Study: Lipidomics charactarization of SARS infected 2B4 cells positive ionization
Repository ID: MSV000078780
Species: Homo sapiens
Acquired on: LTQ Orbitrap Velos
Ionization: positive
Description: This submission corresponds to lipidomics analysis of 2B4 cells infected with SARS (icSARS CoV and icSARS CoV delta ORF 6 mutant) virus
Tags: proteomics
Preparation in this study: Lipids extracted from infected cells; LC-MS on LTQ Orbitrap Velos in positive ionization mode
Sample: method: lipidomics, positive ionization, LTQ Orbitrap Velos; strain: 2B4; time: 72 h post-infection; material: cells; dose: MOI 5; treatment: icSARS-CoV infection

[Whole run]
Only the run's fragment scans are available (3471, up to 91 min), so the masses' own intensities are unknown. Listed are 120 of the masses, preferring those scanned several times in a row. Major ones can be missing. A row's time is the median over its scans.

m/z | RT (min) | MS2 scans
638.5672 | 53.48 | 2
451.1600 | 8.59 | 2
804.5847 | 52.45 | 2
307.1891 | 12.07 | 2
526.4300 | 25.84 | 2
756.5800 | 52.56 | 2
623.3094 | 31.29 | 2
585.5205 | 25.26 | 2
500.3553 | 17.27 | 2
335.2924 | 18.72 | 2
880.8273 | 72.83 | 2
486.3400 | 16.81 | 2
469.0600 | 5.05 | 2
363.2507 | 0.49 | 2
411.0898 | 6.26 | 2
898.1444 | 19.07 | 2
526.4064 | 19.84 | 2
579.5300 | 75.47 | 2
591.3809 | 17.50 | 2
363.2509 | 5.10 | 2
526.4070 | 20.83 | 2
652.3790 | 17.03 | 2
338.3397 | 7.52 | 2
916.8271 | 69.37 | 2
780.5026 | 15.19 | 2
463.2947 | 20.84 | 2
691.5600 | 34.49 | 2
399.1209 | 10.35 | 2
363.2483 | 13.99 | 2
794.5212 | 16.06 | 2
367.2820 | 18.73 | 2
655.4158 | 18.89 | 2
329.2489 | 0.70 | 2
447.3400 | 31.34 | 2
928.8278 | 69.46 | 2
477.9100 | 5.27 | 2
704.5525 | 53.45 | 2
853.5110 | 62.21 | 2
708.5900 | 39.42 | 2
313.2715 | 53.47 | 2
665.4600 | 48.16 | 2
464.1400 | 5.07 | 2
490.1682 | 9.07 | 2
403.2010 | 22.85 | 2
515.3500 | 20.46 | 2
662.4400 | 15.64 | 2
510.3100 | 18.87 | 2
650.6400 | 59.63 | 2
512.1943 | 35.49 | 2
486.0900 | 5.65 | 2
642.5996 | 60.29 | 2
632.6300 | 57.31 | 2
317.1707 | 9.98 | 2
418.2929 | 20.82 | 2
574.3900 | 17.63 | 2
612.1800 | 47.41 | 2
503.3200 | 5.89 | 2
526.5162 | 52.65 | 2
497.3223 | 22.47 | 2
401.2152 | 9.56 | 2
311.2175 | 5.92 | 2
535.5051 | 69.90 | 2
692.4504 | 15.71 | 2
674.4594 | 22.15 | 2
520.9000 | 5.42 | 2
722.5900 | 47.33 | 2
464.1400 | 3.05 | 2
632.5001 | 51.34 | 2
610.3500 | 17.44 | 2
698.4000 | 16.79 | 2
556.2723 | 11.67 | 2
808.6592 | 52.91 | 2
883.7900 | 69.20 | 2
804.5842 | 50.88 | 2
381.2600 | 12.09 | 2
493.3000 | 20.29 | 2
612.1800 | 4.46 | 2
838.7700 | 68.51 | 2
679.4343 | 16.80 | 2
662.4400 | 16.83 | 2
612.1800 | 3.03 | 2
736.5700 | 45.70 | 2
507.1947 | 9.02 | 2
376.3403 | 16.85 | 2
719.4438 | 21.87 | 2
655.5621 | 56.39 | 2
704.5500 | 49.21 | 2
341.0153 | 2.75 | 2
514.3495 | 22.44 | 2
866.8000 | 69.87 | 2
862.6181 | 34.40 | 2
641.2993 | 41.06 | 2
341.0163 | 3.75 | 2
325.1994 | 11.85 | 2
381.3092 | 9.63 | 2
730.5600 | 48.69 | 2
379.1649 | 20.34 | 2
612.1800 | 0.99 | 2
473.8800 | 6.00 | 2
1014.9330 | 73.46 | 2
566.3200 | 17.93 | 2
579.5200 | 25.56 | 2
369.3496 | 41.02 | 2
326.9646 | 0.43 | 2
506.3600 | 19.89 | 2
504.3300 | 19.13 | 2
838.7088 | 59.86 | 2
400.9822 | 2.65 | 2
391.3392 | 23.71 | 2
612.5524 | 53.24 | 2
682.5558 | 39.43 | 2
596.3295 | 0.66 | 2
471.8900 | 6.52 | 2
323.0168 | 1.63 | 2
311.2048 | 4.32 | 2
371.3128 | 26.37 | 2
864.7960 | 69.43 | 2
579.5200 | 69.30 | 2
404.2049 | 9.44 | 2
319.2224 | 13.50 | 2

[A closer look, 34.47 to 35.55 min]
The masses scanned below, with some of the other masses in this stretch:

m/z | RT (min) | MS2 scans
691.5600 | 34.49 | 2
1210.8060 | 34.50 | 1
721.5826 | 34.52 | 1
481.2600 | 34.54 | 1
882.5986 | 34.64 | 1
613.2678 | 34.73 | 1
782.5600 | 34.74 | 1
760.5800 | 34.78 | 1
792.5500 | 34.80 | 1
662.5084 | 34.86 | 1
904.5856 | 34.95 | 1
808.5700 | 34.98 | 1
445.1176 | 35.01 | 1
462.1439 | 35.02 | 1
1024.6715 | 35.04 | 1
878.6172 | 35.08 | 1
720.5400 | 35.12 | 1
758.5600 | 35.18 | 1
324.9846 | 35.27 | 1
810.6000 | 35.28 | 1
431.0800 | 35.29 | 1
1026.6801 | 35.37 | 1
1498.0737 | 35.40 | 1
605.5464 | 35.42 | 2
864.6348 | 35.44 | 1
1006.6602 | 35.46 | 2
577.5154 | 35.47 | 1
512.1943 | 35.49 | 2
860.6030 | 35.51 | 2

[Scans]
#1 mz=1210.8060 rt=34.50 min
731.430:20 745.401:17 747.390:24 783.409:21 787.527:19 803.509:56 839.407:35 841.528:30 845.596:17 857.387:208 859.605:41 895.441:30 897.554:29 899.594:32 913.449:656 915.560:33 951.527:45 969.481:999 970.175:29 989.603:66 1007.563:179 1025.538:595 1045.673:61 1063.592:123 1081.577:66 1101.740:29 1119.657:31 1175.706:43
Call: Likely formula C61H109N11O12 ([M+Na]+, ion C61H109N11NaO12+). Some main peaks are unassigned, so the spectrum may be mixed.

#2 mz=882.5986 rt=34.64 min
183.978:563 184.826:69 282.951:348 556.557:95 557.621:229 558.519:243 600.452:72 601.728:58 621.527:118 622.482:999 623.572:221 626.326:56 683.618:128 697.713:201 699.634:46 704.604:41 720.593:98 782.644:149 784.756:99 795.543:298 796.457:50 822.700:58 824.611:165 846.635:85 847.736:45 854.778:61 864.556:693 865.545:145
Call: A weak lead: PC 44:10, C52H84NO8P, [M+H]+. A better scan would help confirm this.
Peak assignments: m/z 600.452 C37H63NO3P+ | m/z 622.482 C40H64NO4+ | m/z 623.572 C43H75O2+

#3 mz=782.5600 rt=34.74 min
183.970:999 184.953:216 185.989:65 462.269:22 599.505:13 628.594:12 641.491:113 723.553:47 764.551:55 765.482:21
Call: The ion is C42H82NNaO8P+. This ion alone may not settle the call.

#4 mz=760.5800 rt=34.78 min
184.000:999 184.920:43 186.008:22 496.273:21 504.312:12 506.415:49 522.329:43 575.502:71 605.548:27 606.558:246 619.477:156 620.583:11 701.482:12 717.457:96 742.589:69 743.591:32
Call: Probably PC 34:1, C42H82NO8P, as [M+H]+.
Peak assignments: m/z 184.000 C3H7NO6P+ | m/z 575.502 C37H67O4+

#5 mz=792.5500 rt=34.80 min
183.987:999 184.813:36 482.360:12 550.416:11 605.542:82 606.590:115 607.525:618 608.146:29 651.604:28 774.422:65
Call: Ion formula probably C45H79NO8P+.

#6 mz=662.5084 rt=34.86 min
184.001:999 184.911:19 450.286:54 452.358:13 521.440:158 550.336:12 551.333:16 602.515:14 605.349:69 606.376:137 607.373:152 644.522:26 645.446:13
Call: Ion formula probably C36H73NO7P+. A better scan would help confirm this.

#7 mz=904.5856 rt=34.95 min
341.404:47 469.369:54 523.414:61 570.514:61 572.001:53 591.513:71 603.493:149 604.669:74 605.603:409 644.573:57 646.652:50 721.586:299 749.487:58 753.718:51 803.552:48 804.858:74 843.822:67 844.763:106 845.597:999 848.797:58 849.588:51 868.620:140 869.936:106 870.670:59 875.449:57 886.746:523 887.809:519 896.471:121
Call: Ion formula probably C47H87NO13P+.

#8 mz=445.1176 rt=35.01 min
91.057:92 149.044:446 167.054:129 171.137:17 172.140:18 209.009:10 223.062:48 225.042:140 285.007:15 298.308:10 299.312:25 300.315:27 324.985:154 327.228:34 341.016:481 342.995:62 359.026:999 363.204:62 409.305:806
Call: Reads as siloxane background ion.

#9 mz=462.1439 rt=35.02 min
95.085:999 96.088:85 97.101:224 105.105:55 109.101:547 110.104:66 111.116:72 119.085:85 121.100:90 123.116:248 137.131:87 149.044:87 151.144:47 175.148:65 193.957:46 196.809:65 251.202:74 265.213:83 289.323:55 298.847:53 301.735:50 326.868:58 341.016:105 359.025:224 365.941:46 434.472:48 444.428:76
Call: By mass alone: 137.131 C10H17+, 123.116 C9H15+, 121.100 C9H13+, 119.085 C9H11+, 111.116 C8H15+, 109.101 C8H13+, 97.101 C7H13+, 95.085 C7H11+.

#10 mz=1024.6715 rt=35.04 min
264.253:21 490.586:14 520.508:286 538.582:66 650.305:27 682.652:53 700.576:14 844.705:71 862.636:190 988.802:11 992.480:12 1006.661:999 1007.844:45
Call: Ion formula probably C52H98NO18+. A better scan would help confirm this.
Peak assignments: m/z 862.636 C50H88NO10+ | m/z 1006.661 C52H96NO17+ (H2O lost)

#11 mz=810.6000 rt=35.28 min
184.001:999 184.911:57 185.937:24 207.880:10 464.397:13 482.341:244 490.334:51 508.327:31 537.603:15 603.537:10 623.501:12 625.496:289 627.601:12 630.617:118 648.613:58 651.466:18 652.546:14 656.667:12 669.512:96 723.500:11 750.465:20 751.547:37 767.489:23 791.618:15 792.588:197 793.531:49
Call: A weak lead: PC 38:4, C46H84NO8P, [M+H]+. A better scan would help confirm this.
Peak assignments: m/z 630.617 C42H80NO2+ (C4H5O6P lost) | m/z 792.588 C46H83NO7P+ (H2O lost)

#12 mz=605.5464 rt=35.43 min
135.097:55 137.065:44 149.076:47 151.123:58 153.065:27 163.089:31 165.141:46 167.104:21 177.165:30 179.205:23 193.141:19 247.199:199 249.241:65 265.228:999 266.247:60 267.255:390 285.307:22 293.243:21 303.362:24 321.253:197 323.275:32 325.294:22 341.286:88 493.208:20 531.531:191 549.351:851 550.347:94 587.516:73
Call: Ion formula probably C39H73O4+.

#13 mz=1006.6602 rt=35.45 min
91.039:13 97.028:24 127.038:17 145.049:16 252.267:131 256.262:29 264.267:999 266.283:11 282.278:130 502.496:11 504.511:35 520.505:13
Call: Likely formula C52H97NO18 ([M+H-H2O]+, ion C52H96NO17+). Class: Sphingolipids.
Peak assignments: m/z 252.267 C17H34N+ | m/z 264.267 C18H34N+ | m/z 282.278 C18H36NO+
Candidates for C52H97NO18 [M+H-H2O]+, with the chance of each: 0.24 CCCCCCCCCCCCCC=CC(O)C(COC1OC(CO)C(OC2OC(CO)C(OC3OC(CO)C(O)C(O)C3O)C(O)C2O)C(O)C1O)NC(=O)CCCCCCCCCCCCCCC | 0.06 iGb3Cer d18:1/16:0, CCCCCCCCCCCCCC=CC(O)C(COC1OC(CO)C(OC2OC(CO)C(O)C(OC3OC(CO)C(O)C(O)C3O)C2O)C(O)C1O)NC(=O)CCCCCCCCCCCCCCC | 0.04 CCCCCCCCCCCCCC=CC(O)C(COC1OC(COC2OC(COC3OC(CO)C(O)C(O)C3O)C(O)C(O)C2O)C(O)C(O)C1O)NC(=O)CCCCCCCCCCCCCCC | 0.66 none of these

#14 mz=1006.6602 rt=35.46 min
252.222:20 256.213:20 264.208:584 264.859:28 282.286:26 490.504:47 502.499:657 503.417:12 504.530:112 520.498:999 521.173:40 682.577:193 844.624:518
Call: The ion is C52H96NO17+. A better scan would help confirm this.

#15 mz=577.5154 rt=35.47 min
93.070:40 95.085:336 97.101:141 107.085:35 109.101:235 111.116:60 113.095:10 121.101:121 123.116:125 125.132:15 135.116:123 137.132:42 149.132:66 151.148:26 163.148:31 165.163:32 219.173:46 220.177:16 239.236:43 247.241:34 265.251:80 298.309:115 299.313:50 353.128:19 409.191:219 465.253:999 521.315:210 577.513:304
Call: Ion formula probably C37H69O4+. Some main peaks are unassigned, so the spectrum may be mixed.

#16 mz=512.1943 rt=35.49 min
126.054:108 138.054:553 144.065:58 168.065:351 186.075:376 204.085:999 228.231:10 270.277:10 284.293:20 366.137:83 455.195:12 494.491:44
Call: [M+H-H2O]+ of C20H35NO15; a weak lead is globo-H, CC(=O)NC1C(O)OC(CO)C(O)C1OC1OC(CO)C(O)C(O)C1OC1OC(C)C(O)C(O)C1O or something close to it. Class: Organooxygen compounds.
Peak assignments: m/z 126.054 C6H8NO2+ | m/z 138.054 C7H8NO2+ | m/z 144.065 C6H10NO3+ | m/z 168.065 C8H10NO3+ | m/z 186.075 C8H12NO4+ | m/z 204.085 C8H14NO5+ | m/z 366.137 C14H24NO10+ (C6H10O4 lost)
Candidates for C20H35NO15 [M+H-H2O]+, with the chance of each: 0.16 globo-H, CC(=O)NC1C(O)OC(CO)C(O)C1OC1OC(CO)C(O)C(O)C1OC1OC(C)C(O)C(O)C1O | 0.08 Glycan Le-X Trisaccharide, CC(=O)NC1C(O)OC(CO)C(OC2OC(CO)C(O)C(O)C2O)C1OC1OC(C)C(O)C(O)C1O | 0.06 Glycan Le-A Trisaccharide, CC(=O)NC1C(O)OC(CO)C(OC2OC(C)C(O)C(O)C2O)C1OC1OC(CO)C(O)C(O)C1O | 0.70 none of these

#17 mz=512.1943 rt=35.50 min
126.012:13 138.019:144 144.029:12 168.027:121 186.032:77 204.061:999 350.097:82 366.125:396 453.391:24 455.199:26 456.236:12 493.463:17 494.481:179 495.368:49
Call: [M+H-H2O]+ of C20H35NO15; a weak lead is globo-H, CC(=O)NC1C(O)OC(CO)C(O)C1OC1OC(CO)C(O)C(O)C1OC1OC(C)C(O)C(O)C1O or something close to it. Class: Organooxygen compounds. A better scan would help confirm this.
Candidates for C20H35NO15 [M+H-H2O]+, with the chance of each: 0.28 globo-H, CC(=O)NC1C(O)OC(CO)C(O)C1OC1OC(CO)C(O)C(O)C1OC1OC(C)C(O)C(O)C1O | 0.07 Glycan Le-X Trisaccharide, CC(=O)NC1C(O)OC(CO)C(OC2OC(CO)C(O)C(O)C2O)C1OC1OC(C)C(O)C(O)C1O | 0.05 Glycan Le-A Trisaccharide, CC(=O)NC1C(O)OC(CO)C(OC2OC(C)C(O)C(O)C2O)C1OC1OC(CO)C(O)C(O)C1O | 0.60 none of these

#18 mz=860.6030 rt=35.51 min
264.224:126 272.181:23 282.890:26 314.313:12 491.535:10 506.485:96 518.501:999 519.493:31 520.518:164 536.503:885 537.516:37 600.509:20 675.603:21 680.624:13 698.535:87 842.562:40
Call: A weak lead: Hex2Cer 34:2;O2, C46H85NO13, [M+H]+. A better scan would help confirm this.
Peak assignments: m/z 536.503 C34H66NO3+ | m/z 698.535 C36H76NO11+ (C10H10O2 lost)

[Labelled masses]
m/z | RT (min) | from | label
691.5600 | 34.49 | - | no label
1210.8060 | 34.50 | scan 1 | probably C61H109N11O12 [M+Na]+ (the spectrum may be mixed)
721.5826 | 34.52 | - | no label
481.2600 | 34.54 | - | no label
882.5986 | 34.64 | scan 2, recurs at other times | tentatively PC 44:10, C52H84NO8P [M+H]+ (perhaps background, or a peak's tail)
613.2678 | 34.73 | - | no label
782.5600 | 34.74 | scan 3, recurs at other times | probably C42H82NNaO8P+ (perhaps background, or a peak's tail)
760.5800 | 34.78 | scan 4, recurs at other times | likely PC 34:1, C42H82NO8P [M+H]+ (perhaps background, or a peak's tail)
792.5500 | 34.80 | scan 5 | tentatively C45H79NO8P+
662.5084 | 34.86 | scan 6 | tentatively C36H73NO7P+
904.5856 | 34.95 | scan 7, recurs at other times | tentatively C47H87NO13P+ (perhaps background, or a peak's tail)
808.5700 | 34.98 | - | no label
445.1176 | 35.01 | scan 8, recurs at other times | probably a siloxane background ion (perhaps background, or a peak's tail)
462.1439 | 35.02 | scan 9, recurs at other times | no label (perhaps background, or a peak's tail)
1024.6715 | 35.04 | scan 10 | tentatively C52H98NO18+
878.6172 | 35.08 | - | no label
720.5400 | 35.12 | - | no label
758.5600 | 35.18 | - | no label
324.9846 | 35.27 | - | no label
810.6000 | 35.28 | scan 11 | tentatively PC 38:4, C46H84NO8P [M+H]+
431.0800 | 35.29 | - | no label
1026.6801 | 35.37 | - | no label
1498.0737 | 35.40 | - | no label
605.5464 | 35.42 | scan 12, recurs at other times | tentatively C39H73O4+ (perhaps background, or a peak's tail)
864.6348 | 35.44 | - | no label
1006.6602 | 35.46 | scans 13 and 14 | probably C52H97NO18 [M+H-H2O]+
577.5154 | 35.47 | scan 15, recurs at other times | tentatively C37H69O4+ (the spectrum may be mixed) (perhaps background, or a peak's tail)
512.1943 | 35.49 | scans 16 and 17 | tentatively globo-H or an isomer, C20H35NO15 [M+H-H2O]+
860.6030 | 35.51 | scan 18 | tentatively Hex2Cer 34:2;O2, C46H85NO13 [M+H]+